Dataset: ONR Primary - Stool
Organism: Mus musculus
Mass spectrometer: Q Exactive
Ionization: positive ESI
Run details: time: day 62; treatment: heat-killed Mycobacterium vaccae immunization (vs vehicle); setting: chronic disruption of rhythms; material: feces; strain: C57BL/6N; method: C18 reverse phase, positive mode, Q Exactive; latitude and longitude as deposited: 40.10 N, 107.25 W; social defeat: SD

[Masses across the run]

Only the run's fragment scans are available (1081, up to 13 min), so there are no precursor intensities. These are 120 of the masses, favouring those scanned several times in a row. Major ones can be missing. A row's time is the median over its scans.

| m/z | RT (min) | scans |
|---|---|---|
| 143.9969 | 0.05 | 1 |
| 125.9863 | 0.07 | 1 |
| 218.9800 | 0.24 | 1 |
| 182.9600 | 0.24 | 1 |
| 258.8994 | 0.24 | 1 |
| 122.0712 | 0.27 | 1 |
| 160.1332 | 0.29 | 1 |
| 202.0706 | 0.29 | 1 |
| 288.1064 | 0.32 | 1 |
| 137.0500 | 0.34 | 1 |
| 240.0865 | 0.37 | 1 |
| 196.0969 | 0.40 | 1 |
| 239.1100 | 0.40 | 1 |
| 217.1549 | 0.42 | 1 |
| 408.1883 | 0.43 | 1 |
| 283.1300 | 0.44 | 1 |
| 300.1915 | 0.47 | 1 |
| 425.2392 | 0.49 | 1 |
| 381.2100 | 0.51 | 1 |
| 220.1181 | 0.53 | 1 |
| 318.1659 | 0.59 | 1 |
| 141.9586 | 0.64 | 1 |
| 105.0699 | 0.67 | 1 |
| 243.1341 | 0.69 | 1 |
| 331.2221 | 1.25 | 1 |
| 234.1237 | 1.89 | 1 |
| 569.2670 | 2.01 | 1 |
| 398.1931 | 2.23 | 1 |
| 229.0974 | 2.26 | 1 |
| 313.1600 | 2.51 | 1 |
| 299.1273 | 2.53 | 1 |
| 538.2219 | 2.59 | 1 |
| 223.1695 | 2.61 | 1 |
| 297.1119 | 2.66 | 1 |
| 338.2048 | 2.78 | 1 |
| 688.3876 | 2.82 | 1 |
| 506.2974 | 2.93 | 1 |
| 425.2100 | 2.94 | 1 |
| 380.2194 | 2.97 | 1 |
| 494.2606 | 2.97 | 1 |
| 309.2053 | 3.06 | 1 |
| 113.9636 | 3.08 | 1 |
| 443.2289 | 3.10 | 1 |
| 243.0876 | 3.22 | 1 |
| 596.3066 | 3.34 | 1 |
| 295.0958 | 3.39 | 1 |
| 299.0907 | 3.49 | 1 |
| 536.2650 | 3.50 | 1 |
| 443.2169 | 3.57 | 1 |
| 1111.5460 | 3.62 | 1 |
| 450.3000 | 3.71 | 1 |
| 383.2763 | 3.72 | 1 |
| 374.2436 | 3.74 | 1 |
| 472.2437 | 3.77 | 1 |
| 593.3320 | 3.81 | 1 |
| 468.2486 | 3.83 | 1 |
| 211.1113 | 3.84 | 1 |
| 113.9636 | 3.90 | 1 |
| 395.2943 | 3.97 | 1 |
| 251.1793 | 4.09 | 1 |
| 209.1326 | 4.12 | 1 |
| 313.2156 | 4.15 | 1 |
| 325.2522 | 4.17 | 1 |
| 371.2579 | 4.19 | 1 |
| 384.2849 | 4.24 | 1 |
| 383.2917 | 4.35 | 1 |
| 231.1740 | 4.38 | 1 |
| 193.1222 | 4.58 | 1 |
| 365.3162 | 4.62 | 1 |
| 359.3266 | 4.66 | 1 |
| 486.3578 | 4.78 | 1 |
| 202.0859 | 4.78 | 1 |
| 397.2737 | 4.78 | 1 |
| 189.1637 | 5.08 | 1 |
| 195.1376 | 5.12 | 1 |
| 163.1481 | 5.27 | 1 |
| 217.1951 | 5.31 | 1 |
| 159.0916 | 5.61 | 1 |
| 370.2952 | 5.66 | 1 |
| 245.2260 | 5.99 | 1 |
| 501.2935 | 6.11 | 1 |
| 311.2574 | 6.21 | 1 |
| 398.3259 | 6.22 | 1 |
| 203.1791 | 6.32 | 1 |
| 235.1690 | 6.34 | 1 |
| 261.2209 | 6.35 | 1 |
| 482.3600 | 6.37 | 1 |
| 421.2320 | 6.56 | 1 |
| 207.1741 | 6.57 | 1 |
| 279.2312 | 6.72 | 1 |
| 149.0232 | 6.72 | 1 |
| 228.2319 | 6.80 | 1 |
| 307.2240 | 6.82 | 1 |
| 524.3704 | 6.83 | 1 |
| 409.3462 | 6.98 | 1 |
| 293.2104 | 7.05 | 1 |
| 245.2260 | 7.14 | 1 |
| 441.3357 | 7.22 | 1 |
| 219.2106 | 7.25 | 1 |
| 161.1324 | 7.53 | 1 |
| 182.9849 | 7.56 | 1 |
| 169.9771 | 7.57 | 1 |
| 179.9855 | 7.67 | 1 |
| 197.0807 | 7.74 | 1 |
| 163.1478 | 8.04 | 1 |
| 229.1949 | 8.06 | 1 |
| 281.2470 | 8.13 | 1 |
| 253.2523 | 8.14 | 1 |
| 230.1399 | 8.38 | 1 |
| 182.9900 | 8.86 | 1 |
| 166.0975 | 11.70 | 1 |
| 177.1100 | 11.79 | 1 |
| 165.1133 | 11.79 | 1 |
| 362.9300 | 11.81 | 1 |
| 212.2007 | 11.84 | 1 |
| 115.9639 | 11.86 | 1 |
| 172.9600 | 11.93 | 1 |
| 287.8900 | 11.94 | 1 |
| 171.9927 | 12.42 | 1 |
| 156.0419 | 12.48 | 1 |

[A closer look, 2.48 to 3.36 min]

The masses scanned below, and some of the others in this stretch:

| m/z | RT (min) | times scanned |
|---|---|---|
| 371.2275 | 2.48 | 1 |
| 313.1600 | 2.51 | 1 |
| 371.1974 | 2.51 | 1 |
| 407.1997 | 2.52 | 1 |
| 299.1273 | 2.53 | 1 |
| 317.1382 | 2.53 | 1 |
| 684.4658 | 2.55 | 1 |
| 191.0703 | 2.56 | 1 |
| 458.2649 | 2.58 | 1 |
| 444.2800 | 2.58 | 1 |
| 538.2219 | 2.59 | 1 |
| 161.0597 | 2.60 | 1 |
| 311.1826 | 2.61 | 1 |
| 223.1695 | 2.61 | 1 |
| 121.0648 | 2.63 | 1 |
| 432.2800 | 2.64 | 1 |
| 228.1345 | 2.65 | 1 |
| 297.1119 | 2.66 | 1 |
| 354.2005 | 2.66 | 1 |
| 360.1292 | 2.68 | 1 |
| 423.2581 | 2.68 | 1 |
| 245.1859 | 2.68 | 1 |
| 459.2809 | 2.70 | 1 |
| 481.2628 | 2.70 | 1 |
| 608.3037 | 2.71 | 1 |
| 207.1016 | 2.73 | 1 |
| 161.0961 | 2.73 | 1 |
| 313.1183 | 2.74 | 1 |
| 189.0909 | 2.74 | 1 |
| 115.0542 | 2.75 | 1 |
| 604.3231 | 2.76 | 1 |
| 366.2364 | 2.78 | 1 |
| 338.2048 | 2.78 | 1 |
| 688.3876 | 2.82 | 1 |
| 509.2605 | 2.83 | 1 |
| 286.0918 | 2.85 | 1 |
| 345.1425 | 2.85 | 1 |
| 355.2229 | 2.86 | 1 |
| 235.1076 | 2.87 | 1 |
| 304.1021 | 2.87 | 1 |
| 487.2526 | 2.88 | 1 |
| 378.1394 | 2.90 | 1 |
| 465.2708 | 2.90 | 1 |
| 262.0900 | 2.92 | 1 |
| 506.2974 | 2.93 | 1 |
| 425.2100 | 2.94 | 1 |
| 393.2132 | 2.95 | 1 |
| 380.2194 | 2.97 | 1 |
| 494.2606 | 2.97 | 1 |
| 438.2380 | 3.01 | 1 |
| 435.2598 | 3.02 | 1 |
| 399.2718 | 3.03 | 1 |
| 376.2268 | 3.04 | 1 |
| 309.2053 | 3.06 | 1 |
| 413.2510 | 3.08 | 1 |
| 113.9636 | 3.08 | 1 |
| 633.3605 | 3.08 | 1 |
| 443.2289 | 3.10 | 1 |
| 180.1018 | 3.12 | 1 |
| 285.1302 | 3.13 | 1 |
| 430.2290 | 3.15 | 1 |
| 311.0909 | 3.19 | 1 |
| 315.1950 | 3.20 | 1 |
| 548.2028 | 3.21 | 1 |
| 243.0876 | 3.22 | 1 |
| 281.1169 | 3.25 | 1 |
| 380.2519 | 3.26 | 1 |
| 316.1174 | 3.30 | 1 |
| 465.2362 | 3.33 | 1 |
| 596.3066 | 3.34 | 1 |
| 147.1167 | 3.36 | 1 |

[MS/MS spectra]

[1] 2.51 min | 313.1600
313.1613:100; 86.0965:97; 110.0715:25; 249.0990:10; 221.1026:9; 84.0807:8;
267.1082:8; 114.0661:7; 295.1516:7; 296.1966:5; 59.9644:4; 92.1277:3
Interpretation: Low-mass fragments fit 114.0661 C4H8N3O+, 86.0965 C5H12N+, 84.0807 C5H10N+. Commonly read as 86.0965 (leucine or isoleucine immonium), though other structures fit. Candidate ion formulas, none certain: C11H25N2O8+, score 0.27.

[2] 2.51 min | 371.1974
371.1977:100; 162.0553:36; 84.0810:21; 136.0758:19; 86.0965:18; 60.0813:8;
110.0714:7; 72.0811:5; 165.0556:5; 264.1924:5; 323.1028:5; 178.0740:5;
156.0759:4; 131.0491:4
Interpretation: Low-mass fragments fit 136.0758 C8H10NO+, 110.0714 C5H8N3+, 86.0965 C5H12N+, 84.0810 C5H10N+, 60.0813 C3H10N+. Commonly read as 136.0758 (tyrosine immonium), 110.0714 (histidine immonium), 86.0965 (leucine or isoleucine immonium), though other structures fit.

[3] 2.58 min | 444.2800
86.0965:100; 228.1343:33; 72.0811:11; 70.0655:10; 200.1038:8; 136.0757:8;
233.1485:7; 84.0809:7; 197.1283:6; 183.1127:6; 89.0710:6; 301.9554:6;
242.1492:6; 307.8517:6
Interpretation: C20H38N5O6+; most likely C20H37N5O6 as [M+H]+. No structure assigned. This scan alone may not settle the call.

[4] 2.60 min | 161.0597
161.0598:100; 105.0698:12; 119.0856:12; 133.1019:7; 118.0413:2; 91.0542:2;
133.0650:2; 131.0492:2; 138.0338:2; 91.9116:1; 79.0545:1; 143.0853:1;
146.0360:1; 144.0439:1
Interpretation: Precursor loses CO to 133.0650, CH2O to 131.0492. Ion formula C10H9O2+; adduct and structure open.

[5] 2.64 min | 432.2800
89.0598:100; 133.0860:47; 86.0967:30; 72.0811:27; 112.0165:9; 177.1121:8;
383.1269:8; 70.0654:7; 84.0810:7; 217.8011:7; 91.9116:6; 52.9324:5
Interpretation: Ion formula C18H42NO10+; adduct and structure open.

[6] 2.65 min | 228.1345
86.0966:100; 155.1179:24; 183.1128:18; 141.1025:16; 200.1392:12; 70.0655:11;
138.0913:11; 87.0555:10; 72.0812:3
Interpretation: Precursor loses CO to 200.1392, CH3NO to 183.1128. Ion formula probably C10H18N3O3+. This scan alone may not settle the call.

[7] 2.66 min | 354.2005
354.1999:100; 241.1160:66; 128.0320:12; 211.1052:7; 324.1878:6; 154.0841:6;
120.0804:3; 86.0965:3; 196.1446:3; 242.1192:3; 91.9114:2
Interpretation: C15H29N3NaO5+; most likely C15H29N3O5 as [M+Na]+. No structure assigned.

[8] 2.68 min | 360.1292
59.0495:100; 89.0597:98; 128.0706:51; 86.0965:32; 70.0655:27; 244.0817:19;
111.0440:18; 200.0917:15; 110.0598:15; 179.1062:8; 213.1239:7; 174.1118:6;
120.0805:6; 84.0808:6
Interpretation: Low-mass fragments fit 128.0706 C6H10NO2+, 89.0597 C4H9O2+, 86.0965 C5H12N+, 70.0655 C4H8N+, 59.0495 C3H7O+. Commonly read as 89.0597 (polyethylene glycol unit), 86.0965 (leucine or isoleucine immonium), 70.0655 (proline immonium), though other structures fit. Candidate ion formulas, none certain: C15H22NO9+, score 0.87.

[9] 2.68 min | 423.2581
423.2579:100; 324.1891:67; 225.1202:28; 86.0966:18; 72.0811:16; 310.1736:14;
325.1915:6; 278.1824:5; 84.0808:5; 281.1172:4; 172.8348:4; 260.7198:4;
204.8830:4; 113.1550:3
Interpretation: C19H36N4NaO5+; most likely C19H36N4O5 as [M+Na]+. No structure assigned.

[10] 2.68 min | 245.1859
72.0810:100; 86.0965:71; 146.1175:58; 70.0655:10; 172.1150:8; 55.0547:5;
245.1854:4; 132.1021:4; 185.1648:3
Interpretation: C12H25N2O3+; most likely C12H24N2O3 as [M+H]+. No structure assigned.

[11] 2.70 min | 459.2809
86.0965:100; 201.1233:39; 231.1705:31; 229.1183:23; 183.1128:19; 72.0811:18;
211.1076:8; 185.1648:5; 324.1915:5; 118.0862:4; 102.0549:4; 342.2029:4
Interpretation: C21H39N4O7+; most likely C21H38N4O7 as [M+H]+. No structure assigned. Class: Polypeptides.
Chance of each structure for C21H38N4O7 [M+H]+:
- 16% CC(C)CC(NC(=O)C(NC(=O)C(N)CCC(=O)O)C(C)C)C(=O)NC(C(=O)O)C(C)C (in silico)
- 84% not listed

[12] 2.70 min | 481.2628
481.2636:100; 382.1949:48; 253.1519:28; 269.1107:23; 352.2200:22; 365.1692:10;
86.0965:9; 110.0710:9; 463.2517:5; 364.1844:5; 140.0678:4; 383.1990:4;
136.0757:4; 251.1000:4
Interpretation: Appears at about the same time as scan 11, and the two masses fit one molecule, C21H38N4O7, as [M+H]+ there and [M+Na]+ here. That would make the ion C21H38N4NaO7+.

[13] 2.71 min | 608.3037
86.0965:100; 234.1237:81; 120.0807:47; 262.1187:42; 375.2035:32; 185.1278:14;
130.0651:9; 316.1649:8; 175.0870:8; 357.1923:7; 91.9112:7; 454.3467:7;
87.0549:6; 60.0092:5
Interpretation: C27H42N7O9+; most likely C27H41N7O9 as [M+H]+. No structure assigned. Class: Polypeptides.

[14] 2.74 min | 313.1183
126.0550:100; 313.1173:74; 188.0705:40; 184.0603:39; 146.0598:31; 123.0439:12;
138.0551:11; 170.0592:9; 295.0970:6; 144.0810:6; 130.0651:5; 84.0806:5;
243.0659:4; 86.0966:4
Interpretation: C17H17N2O4+; most likely C17H16N2O4 as [M+H]+. No structure assigned.
Chance of each structure for C17H16N2O4 [M+H]+:
- 50% Calipyridone C, Cc1cc(O)cc(=O)n1C(Cc1c[nH]c2ccccc12)C(=O)O
- 3% 2-(2,6-dihydroxyanilino)-3-(1H-indol-3-yl)propanoic acid, O=C(O)C(Cc1c[nH]c2ccccc12)Nc1c(O)cccc1O
- 47% not listed

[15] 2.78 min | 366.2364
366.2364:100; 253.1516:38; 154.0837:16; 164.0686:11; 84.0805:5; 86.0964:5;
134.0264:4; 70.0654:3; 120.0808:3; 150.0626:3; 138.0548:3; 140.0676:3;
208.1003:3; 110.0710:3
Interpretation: C17H33N3NaO4+; most likely C17H33N3O4 as [M+Na]+. No structure assigned.

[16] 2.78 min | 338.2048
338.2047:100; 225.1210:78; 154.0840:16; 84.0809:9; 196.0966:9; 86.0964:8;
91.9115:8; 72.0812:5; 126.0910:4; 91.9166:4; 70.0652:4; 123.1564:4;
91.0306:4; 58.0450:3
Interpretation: C15H29N3NaO4+; most likely C15H29N3O4 as [M+Na]+. No structure assigned.

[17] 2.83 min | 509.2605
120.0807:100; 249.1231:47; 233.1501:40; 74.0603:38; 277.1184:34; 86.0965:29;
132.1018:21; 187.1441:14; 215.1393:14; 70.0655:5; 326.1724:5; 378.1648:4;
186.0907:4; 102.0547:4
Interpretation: C24H37N4O8+; most likely C24H36N4O8 as [M+H]+. No structure assigned.

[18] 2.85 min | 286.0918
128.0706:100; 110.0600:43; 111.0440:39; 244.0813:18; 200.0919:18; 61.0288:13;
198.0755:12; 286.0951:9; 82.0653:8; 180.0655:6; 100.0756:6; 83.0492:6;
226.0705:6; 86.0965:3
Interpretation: Ion formula C12H16NO7+; adduct and structure open.

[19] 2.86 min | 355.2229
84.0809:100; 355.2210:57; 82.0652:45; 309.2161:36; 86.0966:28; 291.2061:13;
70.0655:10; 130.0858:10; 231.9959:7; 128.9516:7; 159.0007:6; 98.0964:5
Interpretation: Formula C18H30N2O5 ([M+H]+), rings plus double bonds: 5. No structure assigned.

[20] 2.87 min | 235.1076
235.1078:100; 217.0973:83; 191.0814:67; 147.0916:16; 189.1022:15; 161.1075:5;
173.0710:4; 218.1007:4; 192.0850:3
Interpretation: Ion formula C12H15N2O3+; adduct and structure open.

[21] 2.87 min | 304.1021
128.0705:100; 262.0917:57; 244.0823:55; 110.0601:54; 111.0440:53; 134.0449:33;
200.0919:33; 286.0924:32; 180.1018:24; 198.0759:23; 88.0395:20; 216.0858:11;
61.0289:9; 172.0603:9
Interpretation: Ion formula C12H18NO8+; adduct and structure open.

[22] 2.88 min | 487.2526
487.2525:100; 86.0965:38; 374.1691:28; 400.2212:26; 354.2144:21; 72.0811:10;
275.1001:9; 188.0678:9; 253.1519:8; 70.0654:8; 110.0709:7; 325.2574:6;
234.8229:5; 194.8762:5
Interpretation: C23H36N4NaO6+; most likely C23H36N4O6 as [M+Na]+. No structure assigned. Class: Polypeptides.
Chance of each structure for C23H36N4O6 [M+Na]+:
- 14% CCC(C)C(N)C(=O)NC(C(=O)NC(Cc1ccccc1)C(=O)NC(CO)C(=O)O)C(C)C (in silico)
- 86% not listed

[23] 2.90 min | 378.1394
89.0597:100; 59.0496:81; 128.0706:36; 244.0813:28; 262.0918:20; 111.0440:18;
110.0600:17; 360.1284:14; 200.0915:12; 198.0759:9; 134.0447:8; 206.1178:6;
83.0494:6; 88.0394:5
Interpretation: Ion formula C15H24NO10+; adduct and structure open.

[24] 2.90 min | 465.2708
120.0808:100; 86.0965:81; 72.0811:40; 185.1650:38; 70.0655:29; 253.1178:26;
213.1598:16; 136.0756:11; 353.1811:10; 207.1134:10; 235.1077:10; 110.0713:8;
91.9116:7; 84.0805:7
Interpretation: Comes out with scan 22, and together they fit one molecule, C23H36N4O6, as [M+Na]+ there and [M+H]+ here. So this ion is probably C23H37N4O6+.
Chance of each structure for C23H36N4O6 [M+H]+:
- 13% CC(C)CC(NC(=O)C(N)C(C)C)C(=O)NC(Cc1ccccc1)C(=O)NC(CO)C(=O)O (in silico)
- 5% CCC(C)C(NC(=O)C(N)C(C)C)C(=O)NC(Cc1ccccc1)C(=O)NC(CO)C(=O)O (in silico)
- 82% not listed

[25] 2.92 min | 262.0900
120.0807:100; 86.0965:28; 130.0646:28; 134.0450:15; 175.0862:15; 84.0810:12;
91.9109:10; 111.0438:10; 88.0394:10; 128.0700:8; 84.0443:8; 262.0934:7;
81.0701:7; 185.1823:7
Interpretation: Low-mass fragments fit 130.0646 C9H8N+, 120.0807 C8H10N+, 88.0394 C3H6NO2+, 84.0810 C5H10N+, 84.0443 C4H6NO+. Commonly read as 130.0646 (indole methylene), 120.0807 (phenylalanine immonium), though other structures fit. Candidate ion formulas, none certain: C14H16NO2S+, score 0.23.

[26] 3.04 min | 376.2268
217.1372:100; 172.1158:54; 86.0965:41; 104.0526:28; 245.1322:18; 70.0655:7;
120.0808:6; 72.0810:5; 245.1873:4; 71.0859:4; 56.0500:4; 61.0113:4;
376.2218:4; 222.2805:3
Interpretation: C17H34N3O4S+; most likely C17H33N3O4S as [M+H]+. No structure assigned. This scan alone may not settle the call.

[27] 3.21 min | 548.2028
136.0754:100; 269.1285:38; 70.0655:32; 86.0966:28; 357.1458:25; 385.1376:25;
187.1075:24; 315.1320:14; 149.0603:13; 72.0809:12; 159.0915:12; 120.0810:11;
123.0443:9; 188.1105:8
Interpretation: C29H30N3O8+; most likely C29H29N3O8 as [M+H]+. No structure assigned. This scan alone may not settle the call.
Chance of each structure for C29H29N3O8 [M+H]+:
- 14% CC(=O)NC1Cc2ccc(cc2)Oc2cc(ccc2O)CC(C(=O)O)N=C(O)C(Cc2ccc(O)cc2)N=C1O
- 13% CC(=O)NC1Cc2cccc(c2)Oc2cc(ccc2O)CC(C(=O)O)NC(=O)C(Cc2ccc(O)cc2)NC1=O
- 73% not listed

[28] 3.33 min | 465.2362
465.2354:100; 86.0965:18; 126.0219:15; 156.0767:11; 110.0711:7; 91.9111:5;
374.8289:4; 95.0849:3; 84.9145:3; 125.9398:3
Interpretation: C22H33N4O7+; most likely C22H32N4O7 as [M+H]+. No structure assigned. This scan alone may not settle the call.

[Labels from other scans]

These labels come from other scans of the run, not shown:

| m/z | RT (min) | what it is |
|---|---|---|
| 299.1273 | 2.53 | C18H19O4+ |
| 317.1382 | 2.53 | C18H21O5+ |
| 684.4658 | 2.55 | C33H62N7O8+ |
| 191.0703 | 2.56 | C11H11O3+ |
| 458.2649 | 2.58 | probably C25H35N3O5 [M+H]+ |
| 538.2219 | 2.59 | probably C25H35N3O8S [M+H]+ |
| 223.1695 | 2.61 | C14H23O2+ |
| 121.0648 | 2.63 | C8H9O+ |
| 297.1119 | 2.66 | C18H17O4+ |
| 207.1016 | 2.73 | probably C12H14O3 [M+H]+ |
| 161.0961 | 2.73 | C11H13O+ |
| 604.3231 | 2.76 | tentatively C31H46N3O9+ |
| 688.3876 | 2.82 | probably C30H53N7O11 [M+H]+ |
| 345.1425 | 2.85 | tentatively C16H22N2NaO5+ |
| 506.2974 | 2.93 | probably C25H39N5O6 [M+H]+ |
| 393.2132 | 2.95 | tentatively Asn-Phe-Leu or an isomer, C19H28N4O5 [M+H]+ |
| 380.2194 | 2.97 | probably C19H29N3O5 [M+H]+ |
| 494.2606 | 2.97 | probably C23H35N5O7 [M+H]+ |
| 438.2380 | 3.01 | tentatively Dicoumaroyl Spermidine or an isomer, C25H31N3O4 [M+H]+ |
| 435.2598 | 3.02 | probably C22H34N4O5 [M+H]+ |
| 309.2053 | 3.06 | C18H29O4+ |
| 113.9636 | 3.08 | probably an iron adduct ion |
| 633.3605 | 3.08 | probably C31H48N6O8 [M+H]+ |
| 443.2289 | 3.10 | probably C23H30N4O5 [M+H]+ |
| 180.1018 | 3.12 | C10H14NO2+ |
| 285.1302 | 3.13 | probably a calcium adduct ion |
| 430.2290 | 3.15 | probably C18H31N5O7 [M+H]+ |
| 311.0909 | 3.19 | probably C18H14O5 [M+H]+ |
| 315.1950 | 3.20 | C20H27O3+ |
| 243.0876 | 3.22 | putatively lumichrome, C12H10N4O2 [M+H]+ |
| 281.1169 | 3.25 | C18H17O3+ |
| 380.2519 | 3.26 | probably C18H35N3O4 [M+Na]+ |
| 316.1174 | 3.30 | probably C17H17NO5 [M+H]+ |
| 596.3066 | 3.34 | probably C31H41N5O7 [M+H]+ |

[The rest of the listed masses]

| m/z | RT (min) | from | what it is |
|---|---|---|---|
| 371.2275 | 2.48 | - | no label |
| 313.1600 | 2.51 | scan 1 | no label |
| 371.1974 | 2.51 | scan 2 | no label |
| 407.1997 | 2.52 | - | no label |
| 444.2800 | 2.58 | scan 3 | probably C20H37N5O6 [M+H]+ |
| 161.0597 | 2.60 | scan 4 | probably C10H9O2+ |
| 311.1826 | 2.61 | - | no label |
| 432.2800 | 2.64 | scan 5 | C18H42NO10+ |
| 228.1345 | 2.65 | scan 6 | tentatively C10H18N3O3+ |
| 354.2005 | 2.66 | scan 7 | probably C15H29N3O5 [M+Na]+ |
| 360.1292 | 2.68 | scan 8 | no label |
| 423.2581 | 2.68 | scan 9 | probably C19H36N4O5 [M+Na]+ |
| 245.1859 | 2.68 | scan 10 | probably C12H24N2O3 [M+H]+ |
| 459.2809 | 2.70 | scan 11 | probably C21H38N4O7 [M+H]+ |
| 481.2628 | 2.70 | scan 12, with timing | probably [M+Na]+ of the molecule that gives 459.2809 (C21H38N4O7) |
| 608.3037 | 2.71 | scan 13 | probably C27H41N7O9 [M+H]+ |
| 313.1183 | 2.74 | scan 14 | probably C17H16N2O4 [M+H]+ |
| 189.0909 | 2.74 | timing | probably [M+H-H2O]+ of the molecule that gives 207.1016 (C12H14O3) |
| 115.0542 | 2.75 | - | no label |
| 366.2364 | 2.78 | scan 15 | probably C17H33N3O4 [M+Na]+ |
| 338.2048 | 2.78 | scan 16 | probably C15H29N3O4 [M+Na]+ |
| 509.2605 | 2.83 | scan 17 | probably C24H36N4O8 [M+H]+ |
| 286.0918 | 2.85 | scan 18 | C12H16NO7+ |
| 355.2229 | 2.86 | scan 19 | probably C18H30N2O5 [M+H]+ |
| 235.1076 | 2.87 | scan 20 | C12H15N2O3+ |
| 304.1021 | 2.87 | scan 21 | C12H18NO8+ |
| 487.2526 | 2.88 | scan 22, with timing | probably [M+Na]+ of the molecule that gives 465.2708 (C23H36N4O6) |
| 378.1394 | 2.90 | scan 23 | C15H24NO10+ |
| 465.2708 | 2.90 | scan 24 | probably C23H36N4O6 [M+H]+ |
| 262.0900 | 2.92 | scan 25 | no label |
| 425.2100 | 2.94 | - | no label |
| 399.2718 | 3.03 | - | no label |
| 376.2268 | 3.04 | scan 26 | probably C17H33N3O4S [M+H]+ |
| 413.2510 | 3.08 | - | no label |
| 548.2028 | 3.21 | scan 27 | probably C29H29N3O8 [M+H]+ |
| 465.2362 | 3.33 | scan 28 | probably C22H32N4O7 [M+H]+ |
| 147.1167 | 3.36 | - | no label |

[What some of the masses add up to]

- At 2.70 min, 2 masses probably come from one molecule, C21H38N4O7: 459.2809 [M+H]+ and 481.2628 [M+Na]+.
- At 2.73 min, 2 masses probably come from one molecule, C12H14O3: 207.1016 [M+H]+ and 189.0909 [M+H-H2O]+.
- At 2.90 min, 2 masses probably come from one molecule, C23H36N4O6: 465.2708 [M+H]+ and 487.2526 [M+Na]+.